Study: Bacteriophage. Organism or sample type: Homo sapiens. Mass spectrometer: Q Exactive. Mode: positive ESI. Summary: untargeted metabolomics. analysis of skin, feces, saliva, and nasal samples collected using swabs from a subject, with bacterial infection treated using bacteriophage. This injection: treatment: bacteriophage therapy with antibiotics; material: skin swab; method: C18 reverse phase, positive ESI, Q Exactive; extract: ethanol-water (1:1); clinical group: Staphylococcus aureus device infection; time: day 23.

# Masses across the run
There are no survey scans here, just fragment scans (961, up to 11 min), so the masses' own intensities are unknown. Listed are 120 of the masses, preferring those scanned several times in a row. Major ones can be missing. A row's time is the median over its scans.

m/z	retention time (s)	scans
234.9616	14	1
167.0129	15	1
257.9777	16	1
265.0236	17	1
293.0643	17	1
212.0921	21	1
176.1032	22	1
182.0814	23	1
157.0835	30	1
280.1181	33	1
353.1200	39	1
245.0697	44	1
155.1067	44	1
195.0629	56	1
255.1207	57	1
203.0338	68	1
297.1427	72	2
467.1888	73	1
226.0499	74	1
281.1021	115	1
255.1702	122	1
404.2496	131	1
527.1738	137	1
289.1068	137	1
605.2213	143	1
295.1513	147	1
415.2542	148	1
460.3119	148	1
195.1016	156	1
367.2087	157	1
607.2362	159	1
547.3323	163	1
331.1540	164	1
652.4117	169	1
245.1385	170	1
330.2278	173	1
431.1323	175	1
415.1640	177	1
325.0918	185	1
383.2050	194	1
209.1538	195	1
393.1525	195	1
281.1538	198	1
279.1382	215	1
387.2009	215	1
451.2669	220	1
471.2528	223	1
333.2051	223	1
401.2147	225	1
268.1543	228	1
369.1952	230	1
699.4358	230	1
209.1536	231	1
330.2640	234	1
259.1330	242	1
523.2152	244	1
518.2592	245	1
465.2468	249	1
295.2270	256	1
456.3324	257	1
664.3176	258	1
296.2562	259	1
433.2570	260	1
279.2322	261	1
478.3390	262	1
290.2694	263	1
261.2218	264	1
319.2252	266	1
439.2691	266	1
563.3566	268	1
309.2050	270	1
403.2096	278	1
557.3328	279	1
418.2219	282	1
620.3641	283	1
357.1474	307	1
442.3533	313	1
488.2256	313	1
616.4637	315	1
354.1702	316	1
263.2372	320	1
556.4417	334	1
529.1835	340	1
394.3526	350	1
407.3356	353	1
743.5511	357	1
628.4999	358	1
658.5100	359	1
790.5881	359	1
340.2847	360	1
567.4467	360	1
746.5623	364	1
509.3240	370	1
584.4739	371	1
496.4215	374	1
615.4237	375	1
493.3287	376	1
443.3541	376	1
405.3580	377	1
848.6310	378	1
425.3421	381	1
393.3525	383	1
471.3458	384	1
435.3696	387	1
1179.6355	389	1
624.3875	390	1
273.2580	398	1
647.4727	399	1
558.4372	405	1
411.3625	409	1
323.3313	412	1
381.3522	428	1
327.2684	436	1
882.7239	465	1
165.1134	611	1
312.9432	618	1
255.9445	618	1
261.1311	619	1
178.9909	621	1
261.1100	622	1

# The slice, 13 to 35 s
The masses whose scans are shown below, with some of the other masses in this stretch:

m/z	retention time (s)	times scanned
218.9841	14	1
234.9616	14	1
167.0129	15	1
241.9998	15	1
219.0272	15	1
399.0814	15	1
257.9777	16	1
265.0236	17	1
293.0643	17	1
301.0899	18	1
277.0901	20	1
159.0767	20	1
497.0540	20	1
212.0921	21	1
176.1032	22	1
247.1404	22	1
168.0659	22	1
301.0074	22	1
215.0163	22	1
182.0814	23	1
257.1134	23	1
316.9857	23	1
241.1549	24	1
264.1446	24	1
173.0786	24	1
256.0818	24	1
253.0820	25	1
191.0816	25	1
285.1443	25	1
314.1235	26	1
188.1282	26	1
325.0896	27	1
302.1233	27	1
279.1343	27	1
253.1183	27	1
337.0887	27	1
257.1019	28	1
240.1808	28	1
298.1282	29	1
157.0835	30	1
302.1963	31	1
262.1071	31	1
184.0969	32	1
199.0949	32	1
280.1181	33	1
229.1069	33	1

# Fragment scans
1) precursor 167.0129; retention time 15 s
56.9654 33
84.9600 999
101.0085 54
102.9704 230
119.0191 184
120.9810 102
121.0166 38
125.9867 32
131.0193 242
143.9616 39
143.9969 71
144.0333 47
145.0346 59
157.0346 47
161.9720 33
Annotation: Likely metal adduct ion.

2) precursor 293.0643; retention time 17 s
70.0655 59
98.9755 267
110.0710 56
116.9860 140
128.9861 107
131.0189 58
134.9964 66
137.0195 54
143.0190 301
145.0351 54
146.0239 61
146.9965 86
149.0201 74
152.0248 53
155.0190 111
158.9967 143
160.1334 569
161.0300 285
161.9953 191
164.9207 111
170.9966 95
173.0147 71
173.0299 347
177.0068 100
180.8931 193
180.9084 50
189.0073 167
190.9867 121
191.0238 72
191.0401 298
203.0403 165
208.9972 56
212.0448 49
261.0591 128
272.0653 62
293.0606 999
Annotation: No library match. No confident formula. Low-mass fragments fit 110.0710 C5H8N3+, 70.0655 C4H8N+.

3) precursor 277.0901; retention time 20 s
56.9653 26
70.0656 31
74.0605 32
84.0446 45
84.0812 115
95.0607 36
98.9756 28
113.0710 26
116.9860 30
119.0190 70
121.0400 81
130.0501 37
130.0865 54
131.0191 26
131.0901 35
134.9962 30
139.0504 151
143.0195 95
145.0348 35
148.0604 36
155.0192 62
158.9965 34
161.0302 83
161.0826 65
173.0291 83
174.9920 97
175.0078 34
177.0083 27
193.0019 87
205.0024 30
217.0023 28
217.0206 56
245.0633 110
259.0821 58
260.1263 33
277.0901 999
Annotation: The ion at 139.0504 would be the monomer if this is a proton-bound dimer. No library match. No confident formula. Precursor loses CH4O to 245.0633. Low-mass fragments fit 161.0826 C8H9N4+, 139.0504 C6H7N2O2+, 130.0865 C6H12NO2+, 130.0501 C5H8NO3+, 113.0710 C5H9N2O+, 95.0607 C5H7N2+, 84.0812 C5H10N+, 84.0446 C4H6NO+, 74.0605 C3H8NO+, 70.0656 C4H8N+. Commonly read as 84.0812 (lysine or pipecolate immonium), 84.0446 (glutamate or glutamine fragment), 70.0656 (proline immonium), though other structures fit.

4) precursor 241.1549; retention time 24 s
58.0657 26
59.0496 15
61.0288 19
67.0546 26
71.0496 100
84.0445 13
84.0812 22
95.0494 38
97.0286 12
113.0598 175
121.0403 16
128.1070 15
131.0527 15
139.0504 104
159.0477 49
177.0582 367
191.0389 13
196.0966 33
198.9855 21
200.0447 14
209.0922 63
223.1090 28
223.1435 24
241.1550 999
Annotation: Ion formula probably C12H21N2O3+. Another ion of the same compound would help confirm this.

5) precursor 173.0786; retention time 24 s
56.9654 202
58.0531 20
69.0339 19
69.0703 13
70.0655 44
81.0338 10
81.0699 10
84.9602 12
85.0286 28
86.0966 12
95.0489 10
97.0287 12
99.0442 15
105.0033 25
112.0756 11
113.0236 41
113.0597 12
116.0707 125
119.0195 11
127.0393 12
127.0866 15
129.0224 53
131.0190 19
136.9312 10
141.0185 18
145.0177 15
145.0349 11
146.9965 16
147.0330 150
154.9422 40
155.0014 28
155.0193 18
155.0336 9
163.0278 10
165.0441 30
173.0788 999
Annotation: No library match. No confident formula. Low-mass fragments fit 127.0866 C6H11N2O+, 127.0393 C6H7O3+, 116.0707 C5H10NO2+, 113.0236 C5H5O3+, 99.0442 C5H7O2+, 97.0287 C5H5O2+, 95.0489 C6H7O+, 70.0655 C4H8N+. Commonly read as 70.0655 (proline immonium), though other structures fit.

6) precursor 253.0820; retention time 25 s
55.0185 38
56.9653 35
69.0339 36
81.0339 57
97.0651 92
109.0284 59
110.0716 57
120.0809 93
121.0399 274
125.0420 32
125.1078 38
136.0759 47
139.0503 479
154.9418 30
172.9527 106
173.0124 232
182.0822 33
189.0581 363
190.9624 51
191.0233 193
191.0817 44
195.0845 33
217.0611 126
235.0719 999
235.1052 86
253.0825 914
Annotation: Ion formula probably C11H13N2O5+.
Peak assignments:
- 253.0825 precursor
- 235.0719 C11H11N2O4+ loss of H2O
- 217.0611 C11H9N2O3+ loss of 2 H2O
- 191.0817 C10H11N2O2+ loss of CH2O3
- 139.0503 C6H7N2O2+ loss of C5H6O3
- 136.0759 C8H10NO+ loss of C3H3NO4
- 121.0399 C6H5N2O+ loss of C5H8O4
- 120.0809 C8H10N+ loss of C3H3NO5
- 109.0284 C6H5O2+ loss of C5H8N2O3
- 97.0651 C6H9O+ loss of C5H4N2O4
- 81.0339 C5H5O+ loss of C6H8N2O4

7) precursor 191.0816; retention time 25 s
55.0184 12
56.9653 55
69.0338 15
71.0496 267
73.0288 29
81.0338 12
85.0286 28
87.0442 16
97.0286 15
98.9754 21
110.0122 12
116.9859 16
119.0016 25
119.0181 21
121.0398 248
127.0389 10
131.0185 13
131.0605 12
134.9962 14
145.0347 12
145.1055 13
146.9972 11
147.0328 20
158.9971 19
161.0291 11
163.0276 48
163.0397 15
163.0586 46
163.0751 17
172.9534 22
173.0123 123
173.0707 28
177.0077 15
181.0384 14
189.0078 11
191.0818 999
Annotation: Ion formula probably C10H11N2O2+.
Peak assignments:
- 191.0818 precursor
- 173.0707 C10H9N2O+ loss of H2O
- 131.0605 C8H7N2+ loss of C2H4O2
- 121.0398 C6H5N2O+ loss of C4H6O
- 97.0286 C5H5O2+ loss of C5H6N2
- 87.0442 C4H7O2+ loss of C6H4N2
- 85.0286 C4H5O2+ loss of C6H6N2
- 81.0338 C5H5O+ loss of C5H6N2O
- 73.0288 C3H5O2+ loss of C7H6N2
- 71.0496 C4H7O+ loss of C6H4N2O
- 69.0338 C4H5O+ loss of C6H6N2O
- 55.0184 C3H3O+ loss of C7H8N2O

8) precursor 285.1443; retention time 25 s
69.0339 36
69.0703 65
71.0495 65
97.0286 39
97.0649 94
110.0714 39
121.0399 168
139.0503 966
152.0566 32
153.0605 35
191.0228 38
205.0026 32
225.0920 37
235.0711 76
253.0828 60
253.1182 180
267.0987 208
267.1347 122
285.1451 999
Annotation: [M+H]+ of C13H20N2O5, probably Palythene, CC=CNC1=C(OC)C(=NCC(=O)O)CC(O)(CO)C1. Class: Carboxylic acids and derivatives. A better scan would help confirm this.
Candidates for C13H20N2O5 [M+H]+, with the chance of each:
- Palythene, CC=CNC1=C(OC)C(=NCC(=O)O)CC(O)(CO)C1 84%
- other 16%
Peak assignments:
- 285.1451 precursor
- 267.1347 C13H19N2O4+ loss of H2O
- 253.1182 C12H17N2O4+ loss of CH4O
- 139.0503 C6H7N2O2+ loss of C7H14O3
- 121.0399 C6H5N2O+ loss of C7H16O4
- 97.0649 C6H9O+ loss of C7H12N2O4
- 97.0286 C5H5O2+ loss of C8H16N2O3
- 71.0495 C4H7O+
- 69.0703 C5H9+

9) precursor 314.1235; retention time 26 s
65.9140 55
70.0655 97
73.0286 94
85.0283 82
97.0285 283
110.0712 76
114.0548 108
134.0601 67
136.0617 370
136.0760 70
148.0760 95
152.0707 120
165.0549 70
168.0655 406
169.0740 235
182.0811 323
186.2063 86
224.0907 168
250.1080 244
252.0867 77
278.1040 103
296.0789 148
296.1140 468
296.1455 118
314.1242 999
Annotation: Ion formula probably C14H20NO7+. The call may need more than this one scan.
Peak assignments:
- 314.1242 precursor
- 296.1140 C14H18NO6+ loss of H2O
- 252.0867 C12H14NO5+ loss of C2H6O2
- 250.1080 C13H16NO4+ loss of CH2O2 + H2O
- 182.0811 C9H12NO3+ loss of C5H8O4
- 169.0740 C8H11NO3+•
- 168.0655 C8H10NO3+ loss of C6H10O4
- 165.0549 C9H9O3+ loss of C5H11NO4
- 152.0707 C8H10NO2+ loss of C6H10O5
- 148.0760 C9H10NO+ loss of C5H10O6
- 136.0760 C8H10NO+ loss of C6H10O6
- 134.0601 C8H8NO+ loss of C6H12O6
- 114.0548 C5H8NO2+
- 97.0285 C5H5O2+
- 85.0283 C4H5O2+
- 73.0286 C3H5O2+
- 70.0655 C4H8N+

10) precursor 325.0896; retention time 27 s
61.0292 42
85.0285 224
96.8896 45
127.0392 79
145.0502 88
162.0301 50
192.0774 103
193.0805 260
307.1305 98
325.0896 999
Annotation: Ion formula probably C13H18NaO8+. Another ion of the same compound would help confirm this.
Peak assignments:
- 325.0896 precursor
- 192.0774 C11H12O3+•
- 145.0502 C6H9O4+ loss of C7H9NaO4
- 127.0392 C6H7O3+ loss of C7H11NaO5
- 85.0285 C4H5O2+
- 61.0292 C2H5O2+

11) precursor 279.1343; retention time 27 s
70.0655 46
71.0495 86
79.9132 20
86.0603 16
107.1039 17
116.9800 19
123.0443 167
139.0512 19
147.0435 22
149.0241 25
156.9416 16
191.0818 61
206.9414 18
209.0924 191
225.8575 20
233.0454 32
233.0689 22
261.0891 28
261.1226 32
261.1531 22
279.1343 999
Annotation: [M+H]+ of C14H18N2O4; probably tyrosyl-proline, NC(Cc1ccc(O)cc1)C(=O)N1CCCC1C(=O)O or a near isomer. Class: Carboxylic acids and derivatives. A better scan would help confirm this.
Candidates for C14H18N2O4 [M+H]+, with the chance of each:
- tyrosyl-proline, NC(Cc1ccc(O)cc1)C(=O)N1CCCC1C(=O)O 45%
- other 55%
Peak assignments:
- 279.1343 precursor
- 233.0689 C12H11NO4+•
- 209.0924 C10H13N2O3+ loss of C4H6O
- 191.0818 C10H11N2O2+ loss of C4H8O2
- 149.0241 C8H5O3+ loss of C6H14N2O
- 147.0435 C9H7O2+ loss of C5H12N2O2
- 139.0512 C6H7N2O2+ loss of C8H12O2
- 123.0443 C7H7O2+ loss of C7H12N2O2
- 86.0603 C4H8NO+ loss of C10H11NO3
- 71.0495 C4H7O+
- 70.0655 C4H8N+

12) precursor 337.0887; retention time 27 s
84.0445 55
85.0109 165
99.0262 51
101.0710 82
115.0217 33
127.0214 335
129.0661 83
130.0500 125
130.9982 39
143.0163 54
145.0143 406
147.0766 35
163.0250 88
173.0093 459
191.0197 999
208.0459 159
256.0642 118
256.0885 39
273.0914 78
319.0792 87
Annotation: Likely formula C12H20N2O5S2 ([M+H]+, ion C12H21N2O5S2+). Class: Carboxylic acids and derivatives.
Peak assignments:
- 319.0792 C12H19N2O4S2+ loss of H2O
- 273.0914 C11H17N2O4S+ loss of CH4OS
- 256.0642 C11H14NO4S+
- 208.0459 C7H14NO2S2+ loss of C5H7NO3
- 191.0197 C7H11O2S2+ loss of C5H10N2O3
- 173.0093 C7H9OS2+ loss of C5H12N2O4
- 163.0250 C6H11OS2+ loss of C6H10N2O4
- 143.0163 C6H7O2S+ loss of C6H14N2O3S
- 130.0500 C5H8NO3+
- 129.0661 C5H9N2O2+
- 127.0214 C6H7OS+
- 101.0710 C4H9N2O+
- 99.0262 C5H7S+
- 85.0109 C4H5S+
- 84.0445 C4H6NO+

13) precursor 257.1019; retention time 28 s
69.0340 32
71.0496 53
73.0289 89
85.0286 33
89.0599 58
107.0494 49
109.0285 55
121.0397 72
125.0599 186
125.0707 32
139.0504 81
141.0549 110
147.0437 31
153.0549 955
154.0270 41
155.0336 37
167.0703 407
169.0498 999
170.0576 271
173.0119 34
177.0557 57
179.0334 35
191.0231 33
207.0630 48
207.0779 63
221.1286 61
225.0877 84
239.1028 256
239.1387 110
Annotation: Ion formula probably C12H17O6+.
Peak assignments:
- 177.0557 C10H9O3+
- 170.0576 C8H10O4+•
- 169.0498 C8H9O4+ loss of C4H8O2
- 167.0703 C9H11O3+ loss of C3H6O3
- 153.0549 C8H9O3+ loss of C4H8O3
- 141.0549 C7H9O3+ loss of C5H8O3
- 125.0599 C7H9O2+ loss of C5H8O4
- 109.0285 C6H5O2+ loss of C6H12O4
- 107.0494 C7H7O+ loss of C5H10O5
- 89.0599 C4H9O2+ loss of C8H8O4
- 73.0289 C3H5O2+ loss of C9H12O4
- 71.0496 C4H7O+ loss of C8H10O5

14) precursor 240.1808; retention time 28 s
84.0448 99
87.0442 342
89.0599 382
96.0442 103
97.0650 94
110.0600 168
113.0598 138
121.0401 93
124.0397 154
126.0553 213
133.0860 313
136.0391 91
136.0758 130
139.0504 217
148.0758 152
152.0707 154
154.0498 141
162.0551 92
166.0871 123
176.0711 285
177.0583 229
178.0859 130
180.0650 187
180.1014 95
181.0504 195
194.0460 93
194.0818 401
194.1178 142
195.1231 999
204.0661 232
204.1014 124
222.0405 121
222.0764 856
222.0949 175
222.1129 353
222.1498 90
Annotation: Ion formula C10H26NO5+; adduct and structure open. A better scan would help confirm this.

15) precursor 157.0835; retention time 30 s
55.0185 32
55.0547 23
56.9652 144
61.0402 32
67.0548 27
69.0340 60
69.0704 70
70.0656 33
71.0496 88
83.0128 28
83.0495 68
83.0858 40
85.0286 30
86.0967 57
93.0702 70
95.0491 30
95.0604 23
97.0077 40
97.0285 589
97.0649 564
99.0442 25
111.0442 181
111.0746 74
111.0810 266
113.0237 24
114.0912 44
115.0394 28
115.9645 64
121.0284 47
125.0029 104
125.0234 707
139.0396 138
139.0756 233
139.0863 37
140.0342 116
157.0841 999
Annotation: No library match. No confident formula. Low-mass fragments fit 111.0442 C6H7O2+, 97.0285 C5H5O2+, 83.0495 C5H7O+.

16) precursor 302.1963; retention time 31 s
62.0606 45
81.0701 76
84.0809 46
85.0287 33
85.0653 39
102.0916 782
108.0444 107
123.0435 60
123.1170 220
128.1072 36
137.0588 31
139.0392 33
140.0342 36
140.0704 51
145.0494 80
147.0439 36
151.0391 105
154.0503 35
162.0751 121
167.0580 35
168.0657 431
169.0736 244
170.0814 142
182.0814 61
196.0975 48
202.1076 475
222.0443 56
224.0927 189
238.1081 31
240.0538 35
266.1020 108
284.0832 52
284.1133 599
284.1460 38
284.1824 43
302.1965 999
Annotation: Likely formula C15H27NO5 ([M+H]+, ion C15H28NO5+). A better scan would help confirm this.
Peak assignments:
- 302.1965 precursor
- 202.1076 C9H16NO4+ loss of C6H12O
- 170.0814 C8H12NO3+ loss of C7H16O2
- 169.0736 C8H11NO3+•
- 154.0503 C7H8NO3+
- 151.0391 C8H7O3+
- 147.0439 C9H7O2+
- 145.0494 C6H9O4+ loss of C9H19NO
- 140.0704 C7H10NO2+ loss of C8H18O3
- 140.0342 C6H6NO3+
- 139.0392 C7H7O3+
- 128.1072 C7H14NO+ loss of C8H14O4
- 123.1170 C9H15+ loss of C6H13NO5
- 123.0435 C7H7O2+
- 108.0444 C6H6NO+
- 102.0916 C5H12NO+
- 85.0653 C5H9O+
- 85.0287 C4H5O2+
- 84.0809 C5H10N+
- 81.0701 C6H9+
- 62.0606 C2H8NO+

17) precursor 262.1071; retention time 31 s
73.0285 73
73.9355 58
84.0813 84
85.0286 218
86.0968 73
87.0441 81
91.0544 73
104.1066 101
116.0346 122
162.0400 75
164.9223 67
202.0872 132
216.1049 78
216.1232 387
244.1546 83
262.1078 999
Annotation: Ion formula probably C14H16NO4+. A better scan would help confirm this.

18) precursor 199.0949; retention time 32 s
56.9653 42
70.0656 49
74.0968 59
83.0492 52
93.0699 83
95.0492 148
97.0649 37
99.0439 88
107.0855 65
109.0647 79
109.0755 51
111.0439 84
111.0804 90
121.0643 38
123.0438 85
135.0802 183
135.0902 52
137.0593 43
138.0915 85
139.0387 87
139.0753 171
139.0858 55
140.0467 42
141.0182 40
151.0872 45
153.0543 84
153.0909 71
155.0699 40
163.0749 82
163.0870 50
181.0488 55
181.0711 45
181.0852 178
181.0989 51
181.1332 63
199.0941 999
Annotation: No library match. No confident formula. Precursor loses H2O to 181.0852, 2 H2O to 163.0749. Low-mass fragments fit 151.0872 C8H11N2O+, 141.0182 C6H5O4+, 139.0387 C7H7O3+, 138.0915 C8H12NO+, 135.0802 C9H11O+, 123.0438 C7H7O2+, 111.0804 C7H11O+, 111.0439 C6H7O2+, 109.0647 C7H9O+, 107.0855 C8H11+, 99.0439 C5H7O2+, 97.0649 C6H9O+, 95.0492 C6H7O+, 93.0699 C7H9+, 83.0492 C5H7O+, 70.0656 C4H8N+. Commonly read as 70.0656 (proline immonium), though other structures fit.

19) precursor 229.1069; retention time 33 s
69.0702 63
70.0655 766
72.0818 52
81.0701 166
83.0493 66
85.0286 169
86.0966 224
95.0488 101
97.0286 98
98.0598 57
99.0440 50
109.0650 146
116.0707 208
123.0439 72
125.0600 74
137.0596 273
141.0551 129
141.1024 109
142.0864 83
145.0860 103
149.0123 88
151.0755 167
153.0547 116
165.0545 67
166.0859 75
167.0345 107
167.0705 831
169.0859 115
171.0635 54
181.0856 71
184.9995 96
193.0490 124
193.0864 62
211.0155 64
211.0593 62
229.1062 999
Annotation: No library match. No confident formula. Precursor loses C2H4O2 to 169.0859. Low-mass fragments fit 153.0547 C8H9O3+, 145.0860 C7H13O3+, 141.0551 C7H9O3+, 125.0600 C7H9O2+, 123.0439 C7H7O2+, 109.0650 C7H9O+, 99.0440 C5H7O2+, 98.0598 C5H8NO+, 97.0286 C5H5O2+, 95.0488 C6H7O+, 86.0966 C5H12N+, 85.0286 C4H5O2+, 83.0493 C5H7O+, 81.0701 C6H9+, 70.0655 C4H8N+, 69.0702 C5H9+. Commonly read as 86.0966 (leucine or isoleucine immonium), 70.0655 (proline immonium), though other structures fit.

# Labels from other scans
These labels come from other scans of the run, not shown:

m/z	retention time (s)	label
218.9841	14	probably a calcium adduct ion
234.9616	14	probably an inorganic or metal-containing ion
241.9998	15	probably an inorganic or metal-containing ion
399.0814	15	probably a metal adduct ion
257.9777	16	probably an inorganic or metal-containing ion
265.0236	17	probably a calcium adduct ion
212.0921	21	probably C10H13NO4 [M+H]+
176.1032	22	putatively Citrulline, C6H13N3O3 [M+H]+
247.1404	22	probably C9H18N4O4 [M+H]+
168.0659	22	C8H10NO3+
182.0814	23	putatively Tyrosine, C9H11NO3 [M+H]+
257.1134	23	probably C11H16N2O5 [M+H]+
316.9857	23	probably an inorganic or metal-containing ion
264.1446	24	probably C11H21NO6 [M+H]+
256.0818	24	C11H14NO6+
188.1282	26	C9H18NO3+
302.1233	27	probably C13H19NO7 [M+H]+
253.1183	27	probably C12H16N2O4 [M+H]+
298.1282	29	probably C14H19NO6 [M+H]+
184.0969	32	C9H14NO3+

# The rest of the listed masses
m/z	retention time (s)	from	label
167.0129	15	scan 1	probably a metal adduct ion
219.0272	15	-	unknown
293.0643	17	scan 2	unknown
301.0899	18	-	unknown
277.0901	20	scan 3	unknown
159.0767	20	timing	probably [M+H-NH3]+ of the molecule that gives 176.1032 (putatively Citrulline)
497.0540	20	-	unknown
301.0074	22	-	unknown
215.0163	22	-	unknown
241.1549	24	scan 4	tentatively C12H21N2O3+
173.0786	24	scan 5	unknown
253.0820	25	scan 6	tentatively C11H13N2O5+
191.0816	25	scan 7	tentatively C10H11N2O2+
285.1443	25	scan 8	likely Palythene, C13H20N2O5 [M+H]+
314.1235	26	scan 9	tentatively C14H20NO7+
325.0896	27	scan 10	tentatively C13H18NaO8+
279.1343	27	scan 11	likely tyrosyl-proline or an isomer, C14H18N2O4 [M+H]+
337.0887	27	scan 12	probably C12H20N2O5S2 [M+H]+
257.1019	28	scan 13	tentatively C12H17O6+
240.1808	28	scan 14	probably C10H26NO5+
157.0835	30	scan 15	unknown
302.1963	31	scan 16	probably C15H27NO5 [M+H]+
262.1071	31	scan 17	tentatively C14H16NO4+
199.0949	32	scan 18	unknown
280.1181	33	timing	probably [M+H-H2O]+ of the molecule that gives 298.1282 (C14H19NO6)
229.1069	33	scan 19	unknown

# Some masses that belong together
- At 22 s, 2 masses probably come from one molecule, putatively Citrulline (C6H13N3O3): 176.1032 [M+H]+ and 159.0767 [M+H-NH3]+.
- At 29 s, 2 masses probably come from one molecule, C14H19NO6: 298.1282 [M+H]+ and 280.1181 [M+H-H2O]+.